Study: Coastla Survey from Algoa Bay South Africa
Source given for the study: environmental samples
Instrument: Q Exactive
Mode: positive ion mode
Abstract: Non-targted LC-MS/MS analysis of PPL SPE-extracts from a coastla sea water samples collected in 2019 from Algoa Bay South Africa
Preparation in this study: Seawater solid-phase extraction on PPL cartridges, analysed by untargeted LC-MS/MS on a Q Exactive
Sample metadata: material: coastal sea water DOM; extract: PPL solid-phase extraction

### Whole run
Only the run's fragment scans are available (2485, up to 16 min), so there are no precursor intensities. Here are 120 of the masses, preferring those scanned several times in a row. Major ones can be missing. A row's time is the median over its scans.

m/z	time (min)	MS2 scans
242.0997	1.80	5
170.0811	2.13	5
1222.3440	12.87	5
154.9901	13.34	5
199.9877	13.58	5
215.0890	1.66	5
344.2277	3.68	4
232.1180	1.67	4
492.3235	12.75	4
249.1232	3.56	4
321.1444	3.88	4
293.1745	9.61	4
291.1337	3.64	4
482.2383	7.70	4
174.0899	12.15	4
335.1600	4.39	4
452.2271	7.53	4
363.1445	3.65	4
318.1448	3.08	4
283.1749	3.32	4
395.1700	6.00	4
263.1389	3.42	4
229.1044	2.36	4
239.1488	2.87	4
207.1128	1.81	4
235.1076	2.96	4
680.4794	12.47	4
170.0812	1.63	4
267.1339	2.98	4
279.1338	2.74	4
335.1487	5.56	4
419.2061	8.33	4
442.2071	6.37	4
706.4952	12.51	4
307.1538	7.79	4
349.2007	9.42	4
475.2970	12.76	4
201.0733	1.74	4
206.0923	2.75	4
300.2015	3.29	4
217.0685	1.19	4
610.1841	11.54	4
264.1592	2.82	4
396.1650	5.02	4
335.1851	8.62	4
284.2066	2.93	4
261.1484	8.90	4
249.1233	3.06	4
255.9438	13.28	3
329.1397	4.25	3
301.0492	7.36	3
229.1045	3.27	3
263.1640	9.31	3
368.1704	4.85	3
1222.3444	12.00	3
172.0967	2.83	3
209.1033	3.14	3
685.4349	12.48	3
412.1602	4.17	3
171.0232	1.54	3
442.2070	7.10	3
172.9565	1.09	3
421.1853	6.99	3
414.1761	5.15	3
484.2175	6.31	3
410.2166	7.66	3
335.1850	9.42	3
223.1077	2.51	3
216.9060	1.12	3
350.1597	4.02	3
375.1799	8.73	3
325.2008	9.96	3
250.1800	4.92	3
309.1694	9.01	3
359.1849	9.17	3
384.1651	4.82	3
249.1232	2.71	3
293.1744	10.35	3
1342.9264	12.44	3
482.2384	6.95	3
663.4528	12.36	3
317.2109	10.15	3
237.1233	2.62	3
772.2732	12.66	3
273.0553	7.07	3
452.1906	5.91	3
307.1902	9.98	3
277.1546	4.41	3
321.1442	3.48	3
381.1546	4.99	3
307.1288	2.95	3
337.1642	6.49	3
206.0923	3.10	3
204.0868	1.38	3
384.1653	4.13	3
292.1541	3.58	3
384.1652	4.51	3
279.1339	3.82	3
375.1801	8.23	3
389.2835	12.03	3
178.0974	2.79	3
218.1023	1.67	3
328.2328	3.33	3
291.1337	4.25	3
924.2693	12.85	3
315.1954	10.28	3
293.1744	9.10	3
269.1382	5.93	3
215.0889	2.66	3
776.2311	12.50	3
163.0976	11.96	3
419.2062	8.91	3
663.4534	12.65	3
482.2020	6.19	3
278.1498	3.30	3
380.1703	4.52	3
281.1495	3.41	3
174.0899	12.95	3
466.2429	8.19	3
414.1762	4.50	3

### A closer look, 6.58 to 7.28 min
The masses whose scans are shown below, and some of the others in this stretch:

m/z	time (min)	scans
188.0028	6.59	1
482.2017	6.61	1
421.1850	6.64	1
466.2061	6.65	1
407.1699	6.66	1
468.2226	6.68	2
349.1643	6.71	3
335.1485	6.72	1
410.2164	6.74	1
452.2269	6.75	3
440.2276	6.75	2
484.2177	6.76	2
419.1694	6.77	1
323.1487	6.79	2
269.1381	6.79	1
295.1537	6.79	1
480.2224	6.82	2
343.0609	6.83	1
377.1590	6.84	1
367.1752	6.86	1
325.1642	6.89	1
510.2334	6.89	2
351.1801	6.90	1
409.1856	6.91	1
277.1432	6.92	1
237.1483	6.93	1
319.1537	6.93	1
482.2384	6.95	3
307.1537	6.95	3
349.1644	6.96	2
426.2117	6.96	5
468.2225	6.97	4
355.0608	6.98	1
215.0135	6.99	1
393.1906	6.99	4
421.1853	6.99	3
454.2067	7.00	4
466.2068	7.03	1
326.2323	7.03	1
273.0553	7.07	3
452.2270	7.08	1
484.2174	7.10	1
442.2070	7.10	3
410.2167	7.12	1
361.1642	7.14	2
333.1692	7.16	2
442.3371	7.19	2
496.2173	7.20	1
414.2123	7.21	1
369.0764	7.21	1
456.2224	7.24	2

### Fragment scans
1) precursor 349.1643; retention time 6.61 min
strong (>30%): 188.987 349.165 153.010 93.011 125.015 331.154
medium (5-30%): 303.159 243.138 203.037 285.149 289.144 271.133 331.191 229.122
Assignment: Ion C19H25O6+, likely [M+H]+ of C19H24O6; structure open.
Assigned peaks:
  229.122 C15H17O2+ loss of C4H8O4
  243.138 C16H19O2+ loss of C3H6O4
  271.133 C17H19O3+ loss of C2H6O3
  285.149 C18H21O3+ loss of CH2O2 + H2O
  289.144 C17H21O4+ loss of C2H4O2
  303.159 C18H23O4+ loss of CH2O2
  331.154 C19H23O5+ loss of H2O
  349.165 precursor

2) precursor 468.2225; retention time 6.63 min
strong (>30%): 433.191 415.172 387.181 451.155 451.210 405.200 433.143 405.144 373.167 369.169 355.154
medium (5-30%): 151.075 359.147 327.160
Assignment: The ion is C23H34NO9+.
Assigned peaks:
  151.075 C9H11O2+
  327.160 C20H23O4+
  355.154 C21H23O5+
  369.169 C22H25O5+
  387.181 C22H27O6+
  405.200 C18H31NO9+•

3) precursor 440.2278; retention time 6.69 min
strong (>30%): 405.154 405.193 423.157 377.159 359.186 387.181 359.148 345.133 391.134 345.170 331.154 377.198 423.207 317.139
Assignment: Ion C22H34NO8+, likely [M+NH4]+ of C22H30O8; structure open.
Assigned peaks:
  331.154 C19H23O5+
  345.133 C19H21O6+
  345.170 C20H25O5+
  359.186 C21H27O5+
  377.159 C20H25O7+
  387.181 C22H27O6+ loss of 2 H2O + NH3

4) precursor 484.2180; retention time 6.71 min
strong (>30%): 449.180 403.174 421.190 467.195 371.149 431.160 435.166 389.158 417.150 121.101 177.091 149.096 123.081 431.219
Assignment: Ion formula probably C23H34NO10+.
Assigned peaks:
  149.096 C10H13O+
  177.091 C11H13O2+
  371.149 C21H23O6+
  435.166 C22H27O9+
  449.180 C23H29O9+ loss of H2O + NH3

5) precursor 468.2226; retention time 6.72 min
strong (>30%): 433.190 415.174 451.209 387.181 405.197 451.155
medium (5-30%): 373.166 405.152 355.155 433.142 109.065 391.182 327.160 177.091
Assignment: Ion C23H34NO9+, likely [M+NH4]+ of C23H30O9; structure open.
Assigned peaks:
  109.065 C7H9O+
  177.091 C11H13O2+
  327.160 C20H23O4+
  355.155 C21H23O5+
  373.166 C21H25O6+
  387.181 C22H27O6+

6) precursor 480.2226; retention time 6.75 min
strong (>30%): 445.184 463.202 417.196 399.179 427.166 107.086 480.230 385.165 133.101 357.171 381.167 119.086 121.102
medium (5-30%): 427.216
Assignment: Ion C24H34NO9+, likely [M+NH4]+ of C24H30O9; structure open.
Assigned peaks:
  107.086 C8H11+
  119.086 C9H11+
  357.171 C21H25O5+ loss of C3H9NO4
  385.165 C22H25O6+

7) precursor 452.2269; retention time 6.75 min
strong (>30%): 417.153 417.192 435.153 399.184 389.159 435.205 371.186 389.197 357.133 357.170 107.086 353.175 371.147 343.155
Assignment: Ion C23H34NO8+, likely [M+NH4]+ of C23H30O8; structure open.
Assigned peaks:
  107.086 C8H11+
  343.155 C20H23O5+
  353.175 C22H25O4+
  357.133 C20H21O6+
  357.170 C21H25O5+
  371.186 C22H27O5+
  389.159 C21H25O7+
  389.197 C22H29O6+ loss of CH5NO2
  417.192 C23H29O7+ loss of H2O + NH3

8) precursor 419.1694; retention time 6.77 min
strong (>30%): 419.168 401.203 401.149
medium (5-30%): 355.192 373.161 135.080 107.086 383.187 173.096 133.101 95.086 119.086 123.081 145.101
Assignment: Ion formula probably C22H27O8+.
Assigned peaks:
  95.086 C7H11+
  107.086 C8H11+
  119.086 C9H11+
  419.168 precursor

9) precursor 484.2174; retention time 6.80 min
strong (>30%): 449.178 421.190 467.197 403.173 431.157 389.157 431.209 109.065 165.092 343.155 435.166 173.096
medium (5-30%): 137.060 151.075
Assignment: Ion C23H34NO10+, likely [M+NH4]+ of C23H30O10; structure open.
Assigned peaks:
  109.065 C7H9O+
  137.060 C8H9O2+
  151.075 C9H11O2+
  165.092 C10H13O2+
  343.155 C20H23O5+
  435.166 C22H27O9+

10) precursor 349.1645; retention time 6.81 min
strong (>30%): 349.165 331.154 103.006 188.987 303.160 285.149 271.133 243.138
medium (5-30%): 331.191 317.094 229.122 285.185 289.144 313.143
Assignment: Ion C19H25O6+, likely [M+H]+ of C19H24O6; structure open.
Assigned peaks:
  229.122 C15H17O2+ loss of C4H8O4
  243.138 C16H19O2+ loss of C3H6O4
  271.133 C17H19O3+ loss of C2H6O3
  285.149 C18H21O3+ loss of CH2O2 + H2O
  289.144 C17H21O4+ loss of C2H4O2
  303.160 C18H23O4+ loss of CH2O2
  313.143 C19H21O4+ loss of 2 H2O
  331.154 C19H23O5+ loss of H2O
  349.165 precursor

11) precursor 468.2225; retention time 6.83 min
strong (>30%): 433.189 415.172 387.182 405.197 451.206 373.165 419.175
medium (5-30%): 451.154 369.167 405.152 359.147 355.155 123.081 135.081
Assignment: Ion C23H34NO9+, likely [M+NH4]+ of C23H30O9; structure open. A better scan would help confirm this.
Assigned peaks:
  355.155 C21H23O5+
  373.165 C21H25O6+
  387.182 C22H27O6+

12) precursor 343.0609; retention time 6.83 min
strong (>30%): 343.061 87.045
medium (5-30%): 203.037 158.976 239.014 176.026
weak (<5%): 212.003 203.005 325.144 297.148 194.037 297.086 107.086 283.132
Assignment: Ion C15H17Cl2N2O3+, likely [M+H]+ of C15H16Cl2N2O3; structure open. Class: Benzene and substituted derivatives.
Assigned peaks:
  87.045 C4H7O2+
  107.086 C8H11+
  158.976 C7H5Cl2+ loss of C8H12N2O3
  176.026 C10H7ClN+ loss of C5H10ClNO3
  194.037 C10H9ClNO+ loss of C5H8ClNO2
  203.037 C11H8ClN2+ loss of C4H9ClO3
  212.003 C10H8Cl2N+ loss of C5H9NO3
  239.014 C11H9Cl2N2+ loss of C4H8O3
  343.061 precursor

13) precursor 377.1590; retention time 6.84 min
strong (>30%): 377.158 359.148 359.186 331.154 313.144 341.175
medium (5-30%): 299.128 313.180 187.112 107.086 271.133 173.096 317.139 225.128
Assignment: The ion is C20H25O7+.
Assigned peaks:
  107.086 C8H11+
  187.112 C13H15O+ loss of C7H10O6
  225.128 C16H17O+ loss of C4H8O6
  271.133 C17H19O3+ loss of C3H6O4
  299.128 C18H19O4+ loss of C2H6O3
  313.144 C19H21O4+ loss of CH2O2 + H2O
  317.139 C18H21O5+ loss of C2H4O2
  331.154 C19H23O5+ loss of CH2O2
  359.148 C20H23O6+ loss of H2O
  377.158 precursor

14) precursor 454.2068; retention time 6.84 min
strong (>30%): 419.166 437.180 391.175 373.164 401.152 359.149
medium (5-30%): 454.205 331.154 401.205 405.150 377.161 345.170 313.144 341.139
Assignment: The ion is C22H32NO9+.
Assigned peaks:
  313.144 C19H21O4+
  331.154 C19H23O5+ loss of C3H9NO4
  341.139 C20H21O5+
  345.170 C20H25O5+ loss of C2H7NO4
  359.149 C20H23O6+
  373.164 C21H25O6+
  377.161 C20H25O7+ loss of C2H7NO2
  391.175 C21H27O7+ loss of CH5NO2
  401.205 C19H31NO8+•
  437.180 C22H29O9+ loss of NH3
  454.205 precursor

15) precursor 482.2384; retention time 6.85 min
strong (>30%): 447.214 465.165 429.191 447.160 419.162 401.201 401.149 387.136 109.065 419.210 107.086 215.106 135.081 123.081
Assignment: The ion is C24H36NO9+.
Assigned peaks:
  107.086 C8H11+
  109.065 C7H9O+
  215.106 C14H15O2+
  429.191 C24H29O7+ loss of 2 H2O + NH3

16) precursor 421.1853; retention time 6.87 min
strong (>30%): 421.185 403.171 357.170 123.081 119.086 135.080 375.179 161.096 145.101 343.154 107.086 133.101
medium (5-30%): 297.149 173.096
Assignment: Ion C22H29O8+, likely [M+H]+ of C22H28O8; structure open.
Assigned peaks:
  107.086 C8H11+
  119.086 C9H11+
  297.149 C19H21O3+ loss of C3H8O5
  343.154 C20H23O5+ loss of C2H6O3
  357.170 C21H25O5+ loss of CH2O2 + H2O
  375.179 C21H27O6+ loss of CH2O2
  421.185 precursor

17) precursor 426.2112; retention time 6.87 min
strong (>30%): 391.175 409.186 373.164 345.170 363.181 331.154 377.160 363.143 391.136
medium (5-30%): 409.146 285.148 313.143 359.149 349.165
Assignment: Ion C21H32NO8+, likely [M+NH4]+ of C21H28O8; structure open.
Assigned peaks:
  285.148 C18H21O3+
  313.143 C19H21O4+
  331.154 C19H23O5+
  345.170 C20H25O5+
  349.165 C19H25O6+ loss of C2H7NO2
  359.149 C20H23O6+
  363.181 C20H27O6+ loss of CH5NO2
  373.164 C21H25O6+ loss of 2 H2O + NH3
  377.160 C20H25O7+
  391.175 C21H27O7+ loss of H2O + NH3
  409.186 C21H29O8+ loss of NH3

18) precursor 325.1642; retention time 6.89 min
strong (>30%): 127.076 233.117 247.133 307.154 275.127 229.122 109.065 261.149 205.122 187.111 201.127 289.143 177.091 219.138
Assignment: Ion C17H25O6+, likely [M+H]+ of C17H24O6; structure open.
Assigned peaks:
  109.065 C7H9O+
  127.076 C7H11O2+ loss of C10H14O4
  177.091 C11H13O2+ loss of C6H12O4
  187.111 C13H15O+ loss of C4H10O5
  201.127 C14H17O+ loss of C3H8O5
  205.122 C13H17O2+ loss of C4H8O4
  219.138 C14H19O2+ loss of C3H6O4
  229.122 C15H17O2+
  233.117 C14H17O3+ loss of C3H8O3
  247.133 C15H19O3+ loss of C2H6O3
  261.149 C16H21O3+ loss of CH2O2 + H2O
  275.127 C16H19O4+
  289.143 C17H21O4+ loss of 2 H2O
  307.154 C17H23O5+ loss of H2O

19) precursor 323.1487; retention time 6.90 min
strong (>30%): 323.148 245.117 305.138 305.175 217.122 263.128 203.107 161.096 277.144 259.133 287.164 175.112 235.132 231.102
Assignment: Ion C17H23O6+, likely [M+H]+ of C17H22O6; structure open.
Assigned peaks:
  175.112 C12H15O+ loss of C5H8O5
  203.107 C13H15O2+ loss of C4H8O4
  217.122 C14H17O2+ loss of C3H6O4
  231.102 C14H15O3+ loss of C3H8O3
  245.117 C15H17O3+ loss of C2H6O3
  259.133 C16H19O3+ loss of CH2O2 + H2O
  263.128 C15H19O4+ loss of C2H4O2
  277.144 C16H21O4+ loss of CH2O2
  305.138 C17H21O5+ loss of H2O
  323.148 precursor

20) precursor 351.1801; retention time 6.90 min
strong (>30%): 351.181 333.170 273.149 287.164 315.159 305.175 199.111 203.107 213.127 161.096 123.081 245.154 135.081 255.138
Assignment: Ion C19H27O6+, likely [M+H]+ of C19H26O6; structure open.
Assigned peaks:
  199.111 C14H15O+ loss of C5H12O5
  203.107 C13H15O2+ loss of C6H12O4
  213.127 C15H17O+ loss of C4H10O5
  245.154 C16H21O2+ loss of C3H6O4
  255.138 C17H19O2+
  273.149 C17H21O3+ loss of C2H6O3
  287.164 C18H23O3+ loss of CH2O2 + H2O
  305.175 C18H25O4+ loss of CH2O2
  315.159 C19H23O4+ loss of 2 H2O
  333.170 C19H25O5+ loss of H2O
  351.181 precursor

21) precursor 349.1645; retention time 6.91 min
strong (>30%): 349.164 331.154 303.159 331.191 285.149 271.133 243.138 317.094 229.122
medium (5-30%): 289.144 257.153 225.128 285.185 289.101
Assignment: Ion C19H25O6+, likely [M+H]+ of C19H24O6; structure open.
Assigned peaks:
  225.128 C16H17O+ loss of C3H8O5
  229.122 C15H17O2+ loss of C4H8O4
  243.138 C16H19O2+ loss of C3H6O4
  257.153 C17H21O2+ loss of C2H4O4
  271.133 C17H19O3+ loss of C2H6O3
  285.149 C18H21O3+ loss of CH2O2 + H2O
  289.144 C17H21O4+ loss of C2H4O2
  303.159 C18H23O4+ loss of CH2O2
  331.154 C19H23O5+ loss of H2O
  349.164 precursor

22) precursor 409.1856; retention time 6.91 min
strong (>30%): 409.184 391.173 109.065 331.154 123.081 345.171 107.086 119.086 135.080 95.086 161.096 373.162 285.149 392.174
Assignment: Ion C21H29O8+, likely [M+H]+ of C21H28O8; structure open.
Assigned peaks:
  95.086 C7H11+
  107.086 C8H11+
  109.065 C7H9O+
  119.086 C9H11+
  285.149 C18H21O3+ loss of C3H8O5
  331.154 C19H23O5+ loss of C2H6O3
  345.171 C20H25O5+ loss of CH2O2 + H2O
  409.184 precursor

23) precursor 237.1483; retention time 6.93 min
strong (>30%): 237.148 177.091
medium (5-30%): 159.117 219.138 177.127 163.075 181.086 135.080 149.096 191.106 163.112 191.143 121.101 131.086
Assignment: Ion C14H21O3+, likely [M+H]+ of C14H20O3; structure open.
Assigned peaks:
  131.086 C10H11+ loss of C4H10O3
  149.096 C10H13O+ loss of C4H8O2
  163.075 C10H11O2+ loss of C4H10O
  163.112 C11H15O+ loss of C3H6O2
  177.091 C11H13O2+ loss of C3H8O
  177.127 C12H17O+ loss of C2H4O2
  181.086 C10H13O3+ loss of C4H8
  191.106 C12H15O2+ loss of C2H6O
  191.143 C13H19O+ loss of CH2O2
  219.138 C14H19O2+ loss of H2O
  237.148 precursor

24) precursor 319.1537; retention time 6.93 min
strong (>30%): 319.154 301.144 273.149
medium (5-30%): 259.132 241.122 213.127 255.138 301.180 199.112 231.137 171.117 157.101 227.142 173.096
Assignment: The ion is C18H23O5+.
Assigned peaks:
  157.101 C12H13+ loss of C6H10O5
  171.117 C13H15+ loss of C5H8O5
  199.112 C14H15O+ loss of C4H8O4
  213.127 C15H17O+ loss of C3H6O4
  227.142 C16H19O+ loss of C2H4O4
  241.122 C16H17O2+ loss of C2H6O3
  255.138 C17H19O2+ loss of CH2O2 + H2O
  259.132 C16H19O3+ loss of C2H4O2
  273.149 C17H21O3+ loss of CH2O2
  301.144 C18H21O4+ loss of H2O
  319.154 precursor

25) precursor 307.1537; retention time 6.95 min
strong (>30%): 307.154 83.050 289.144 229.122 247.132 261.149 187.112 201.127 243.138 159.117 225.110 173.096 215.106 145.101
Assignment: Appears at about the same time as scan 18, and together they fit one molecule, C17H24O6, as [M+H]+ there and [M+H-H2O]+ here. So this ion is probably C17H23O5+.
Assigned peaks:
  83.050 C5H7O+
  187.112 C13H15O+ loss of C4H8O4
  201.127 C14H17O+ loss of C3H6O4
  215.106 C14H15O2+ loss of C3H8O3
  229.122 C15H17O2+ loss of C2H6O3
  243.138 C16H19O2+ loss of CH2O2 + H2O
  247.132 C15H19O3+ loss of C2H4O2
  261.149 C16H21O3+ loss of CH2O2
  289.144 C17H21O4+ loss of H2O
  307.154 precursor

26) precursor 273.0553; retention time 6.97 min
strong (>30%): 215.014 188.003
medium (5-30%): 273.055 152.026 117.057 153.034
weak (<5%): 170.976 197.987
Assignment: Ion formula probably C12H15Cl2N2O+.
Assigned peaks:
  117.057 C8H7N+•
  152.026 C8H7ClN+ loss of C4H8ClNO
  188.003 C8H8Cl2N+ loss of C4H7NO
  215.014 C9H9Cl2N2+ loss of C3H6O
  273.055 precursor

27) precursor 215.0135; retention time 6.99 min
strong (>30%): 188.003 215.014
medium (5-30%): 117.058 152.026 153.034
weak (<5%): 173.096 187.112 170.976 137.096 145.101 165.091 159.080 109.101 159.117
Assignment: Ion C9H9Cl2N2+, likely [M+H]+ of C9H8Cl2N2; structure open. Class: Benzene and substituted derivatives.
Assigned peaks:
  117.058 C8H7N+•
  152.026 C8H7ClN+ loss of CH2ClN
  153.034 C8H8ClN+•
  170.976 C8H5Cl2+ loss of CH4N2
  188.003 C8H8Cl2N+ loss of HCN
  215.014 precursor

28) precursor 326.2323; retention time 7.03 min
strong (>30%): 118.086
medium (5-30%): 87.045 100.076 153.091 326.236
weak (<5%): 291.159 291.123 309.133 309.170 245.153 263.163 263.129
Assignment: The ion is C18H32NO4+.
Assigned peaks:
  87.045 C4H7O2+
  100.076 C5H10NO+
  118.086 C5H12NO2+
  153.091 C9H13O2+ loss of C9H19NO2
  326.236 precursor

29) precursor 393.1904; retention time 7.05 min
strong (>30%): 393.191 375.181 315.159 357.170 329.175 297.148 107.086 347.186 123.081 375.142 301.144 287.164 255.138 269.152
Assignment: Ion C21H29O7+, likely [M+H]+ of C21H28O7; structure open. Class: Prenol lipids.
Assigned peaks:
  107.086 C8H11+
  255.138 C17H19O2+ loss of C4H10O5
  287.164 C18H23O3+ loss of C3H6O4
  297.148 C19H21O3+
  301.144 C18H21O4+ loss of C3H8O3
  315.159 C19H23O4+ loss of C2H6O3
  329.175 C20H25O4+ loss of CH2O2 + H2O
  347.186 C20H27O5+ loss of CH2O2
  357.170 C21H25O5+ loss of 2 H2O
  375.181 C21H27O6+ loss of H2O
  393.191 precursor

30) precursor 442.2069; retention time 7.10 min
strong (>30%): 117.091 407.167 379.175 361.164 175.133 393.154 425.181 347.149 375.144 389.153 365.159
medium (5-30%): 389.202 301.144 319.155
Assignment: Ion C21H32NO9+, likely [M+NH4]+ of C21H28O9; structure open.
Assigned peaks:
  117.091 C6H13O2+
  175.133 C9H19O3+
  301.144 C18H21O4+
  319.155 C18H23O5+ loss of C3H9NO4
  347.149 C19H23O6+
  361.164 C20H25O6+
  365.159 C19H25O7+ loss of C2H7NO2
  375.144 C20H23O7+
  379.175 C20H27O7+ loss of CH5NO2
  393.154 C20H25O8+
  425.181 C21H29O9+ loss of NH3

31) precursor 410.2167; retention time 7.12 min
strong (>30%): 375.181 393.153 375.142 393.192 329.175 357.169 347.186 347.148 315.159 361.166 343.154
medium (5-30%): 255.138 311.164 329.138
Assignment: Ion C21H32NO7+, likely [M+NH4]+ of C21H28O7; structure open.
Assigned peaks:
  311.164 C20H23O3+
  315.159 C19H23O4+
  329.138 C19H21O5+
  329.175 C20H25O4+
  343.154 C20H23O5+
  347.148 C19H23O6+
  347.186 C20H27O5+ loss of CH5NO2
  357.169 C21H25O5+ loss of 2 H2O + NH3
  375.181 C21H27O6+ loss of H2O + NH3
  393.192 C21H29O7+ loss of NH3

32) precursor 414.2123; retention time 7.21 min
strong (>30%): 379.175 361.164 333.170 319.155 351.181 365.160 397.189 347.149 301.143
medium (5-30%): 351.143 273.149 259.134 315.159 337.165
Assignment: Ion C20H32NO8+, likely [M+NH4]+ of C20H28O8; structure open.
Assigned peaks:
  273.149 C17H21O3+
  301.143 C18H21O4+
  315.159 C19H23O4+
  319.155 C18H23O5+
  333.170 C19H25O5+
  337.165 C18H25O6+ loss of C2H7NO2
  347.149 C19H23O6+
  351.143 C18H23O7+
  351.181 C19H27O6+ loss of CH5NO2
  361.164 C20H25O6+ loss of 2 H2O + NH3
  365.160 C19H25O7+
  379.175 C20H27O7+ loss of H2O + NH3

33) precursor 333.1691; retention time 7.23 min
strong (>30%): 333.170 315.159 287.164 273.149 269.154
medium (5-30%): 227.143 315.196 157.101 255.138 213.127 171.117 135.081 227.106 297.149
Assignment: The ion is C19H25O5+.
Assigned peaks:
  157.101 C12H13+ loss of C7H12O5
  171.117 C13H15+ loss of C6H10O5
  213.127 C15H17O+ loss of C4H8O4
  227.106 C15H15O2+ loss of C4H10O3
  227.143 C16H19O+ loss of C3H6O4
  255.138 C17H19O2+ loss of C2H6O3
  269.154 C18H21O2+ loss of CH2O2 + H2O
  273.149 C17H21O3+ loss of C2H4O2
  287.164 C18H23O3+ loss of CH2O2
  297.149 C19H21O3+ loss of 2 H2O
  315.159 C19H23O4+ loss of H2O
  333.170 precursor

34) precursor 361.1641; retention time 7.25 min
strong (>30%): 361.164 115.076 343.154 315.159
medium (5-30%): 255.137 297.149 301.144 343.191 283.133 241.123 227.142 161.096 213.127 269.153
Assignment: The ion is C20H25O6+.
Assigned peaks:
  115.076 C6H11O2+
  213.127 C15H17O+ loss of C5H8O5
  241.123 C16H17O2+ loss of C4H8O4
  255.137 C17H19O2+ loss of C3H6O4
  269.153 C18H21O2+ loss of C2H4O4
  283.133 C18H19O3+ loss of C2H6O3
  297.149 C19H21O3+ loss of CH2O2 + H2O
  301.144 C18H21O4+ loss of C2H4O2
  315.159 C19H23O4+ loss of CH2O2
  343.154 C20H23O5+ loss of H2O
  361.164 precursor

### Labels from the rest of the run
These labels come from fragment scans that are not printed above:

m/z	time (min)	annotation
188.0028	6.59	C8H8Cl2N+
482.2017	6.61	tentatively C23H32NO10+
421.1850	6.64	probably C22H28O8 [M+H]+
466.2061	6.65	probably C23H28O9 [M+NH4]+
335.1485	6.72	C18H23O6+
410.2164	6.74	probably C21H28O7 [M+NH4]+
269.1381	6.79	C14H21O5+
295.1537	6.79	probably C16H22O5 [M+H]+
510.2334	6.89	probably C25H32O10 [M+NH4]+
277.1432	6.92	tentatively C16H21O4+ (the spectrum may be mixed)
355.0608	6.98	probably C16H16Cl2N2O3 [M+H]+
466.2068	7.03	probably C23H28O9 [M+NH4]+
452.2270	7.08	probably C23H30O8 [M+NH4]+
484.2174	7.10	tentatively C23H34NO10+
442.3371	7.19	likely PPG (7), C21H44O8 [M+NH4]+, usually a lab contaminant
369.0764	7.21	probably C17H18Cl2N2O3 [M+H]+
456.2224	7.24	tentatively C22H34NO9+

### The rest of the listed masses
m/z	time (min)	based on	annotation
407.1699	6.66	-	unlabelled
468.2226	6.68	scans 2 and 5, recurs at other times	probably C23H30O9 [M+NH4]+ (perhaps background, or a peak's tail)
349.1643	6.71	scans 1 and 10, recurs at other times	probably C19H24O6 [M+H]+ (perhaps background, or a peak's tail)
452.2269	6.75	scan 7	probably C23H30O8 [M+NH4]+
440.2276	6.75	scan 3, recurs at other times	probably C22H30O8 [M+NH4]+ (perhaps background, or a peak's tail)
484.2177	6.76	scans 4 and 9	probably C23H30O10 [M+NH4]+
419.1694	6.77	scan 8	tentatively C22H27O8+
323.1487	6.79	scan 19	probably C17H22O6 [M+H]+
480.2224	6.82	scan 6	probably C24H30O9 [M+NH4]+
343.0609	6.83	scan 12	probably C15H16Cl2N2O3 [M+H]+
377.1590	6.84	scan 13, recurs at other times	C20H25O7+ (perhaps background, or a peak's tail)
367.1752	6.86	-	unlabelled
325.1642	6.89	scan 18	probably C17H24O6 [M+H]+
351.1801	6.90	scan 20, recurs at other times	probably C19H26O6 [M+H]+ (perhaps background, or a peak's tail)
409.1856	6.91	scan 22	probably C21H28O8 [M+H]+
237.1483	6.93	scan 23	probably C14H20O3 [M+H]+
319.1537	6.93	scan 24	C18H23O5+
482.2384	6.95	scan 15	C24H36NO9+
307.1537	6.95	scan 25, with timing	probably [M+H-H2O]+ of the molecule that gives 325.1642 (C17H24O6)
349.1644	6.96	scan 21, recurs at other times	probably C19H24O6 [M+H]+ (perhaps background, or a peak's tail)
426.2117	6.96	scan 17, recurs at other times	probably C21H28O8 [M+NH4]+ (perhaps background, or a peak's tail)
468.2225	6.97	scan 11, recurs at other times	probably C23H30O9 [M+NH4]+ (perhaps background, or a peak's tail)
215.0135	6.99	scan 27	probably C9H8Cl2N2 [M+H]+
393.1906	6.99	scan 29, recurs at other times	probably C21H28O7 [M+H]+ (perhaps background, or a peak's tail)
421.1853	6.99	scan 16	probably C22H28O8 [M+H]+
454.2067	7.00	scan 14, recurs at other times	C22H32NO9+ (perhaps background, or a peak's tail)
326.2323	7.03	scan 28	C18H32NO4+
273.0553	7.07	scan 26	tentatively C12H15Cl2N2O+
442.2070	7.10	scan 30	probably C21H28O9 [M+NH4]+
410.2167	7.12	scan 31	probably C21H28O7 [M+NH4]+
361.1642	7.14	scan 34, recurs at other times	C20H25O6+ (perhaps background, or a peak's tail)
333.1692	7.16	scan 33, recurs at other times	C19H25O5+ (perhaps background, or a peak's tail)
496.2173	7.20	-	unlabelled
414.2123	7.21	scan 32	probably C20H28O8 [M+NH4]+

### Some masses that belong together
- At 6.89 min, 2 masses probably come from one molecule, C17H24O6: 325.1642 [M+H]+ and 307.1537 [M+H-H2O]+.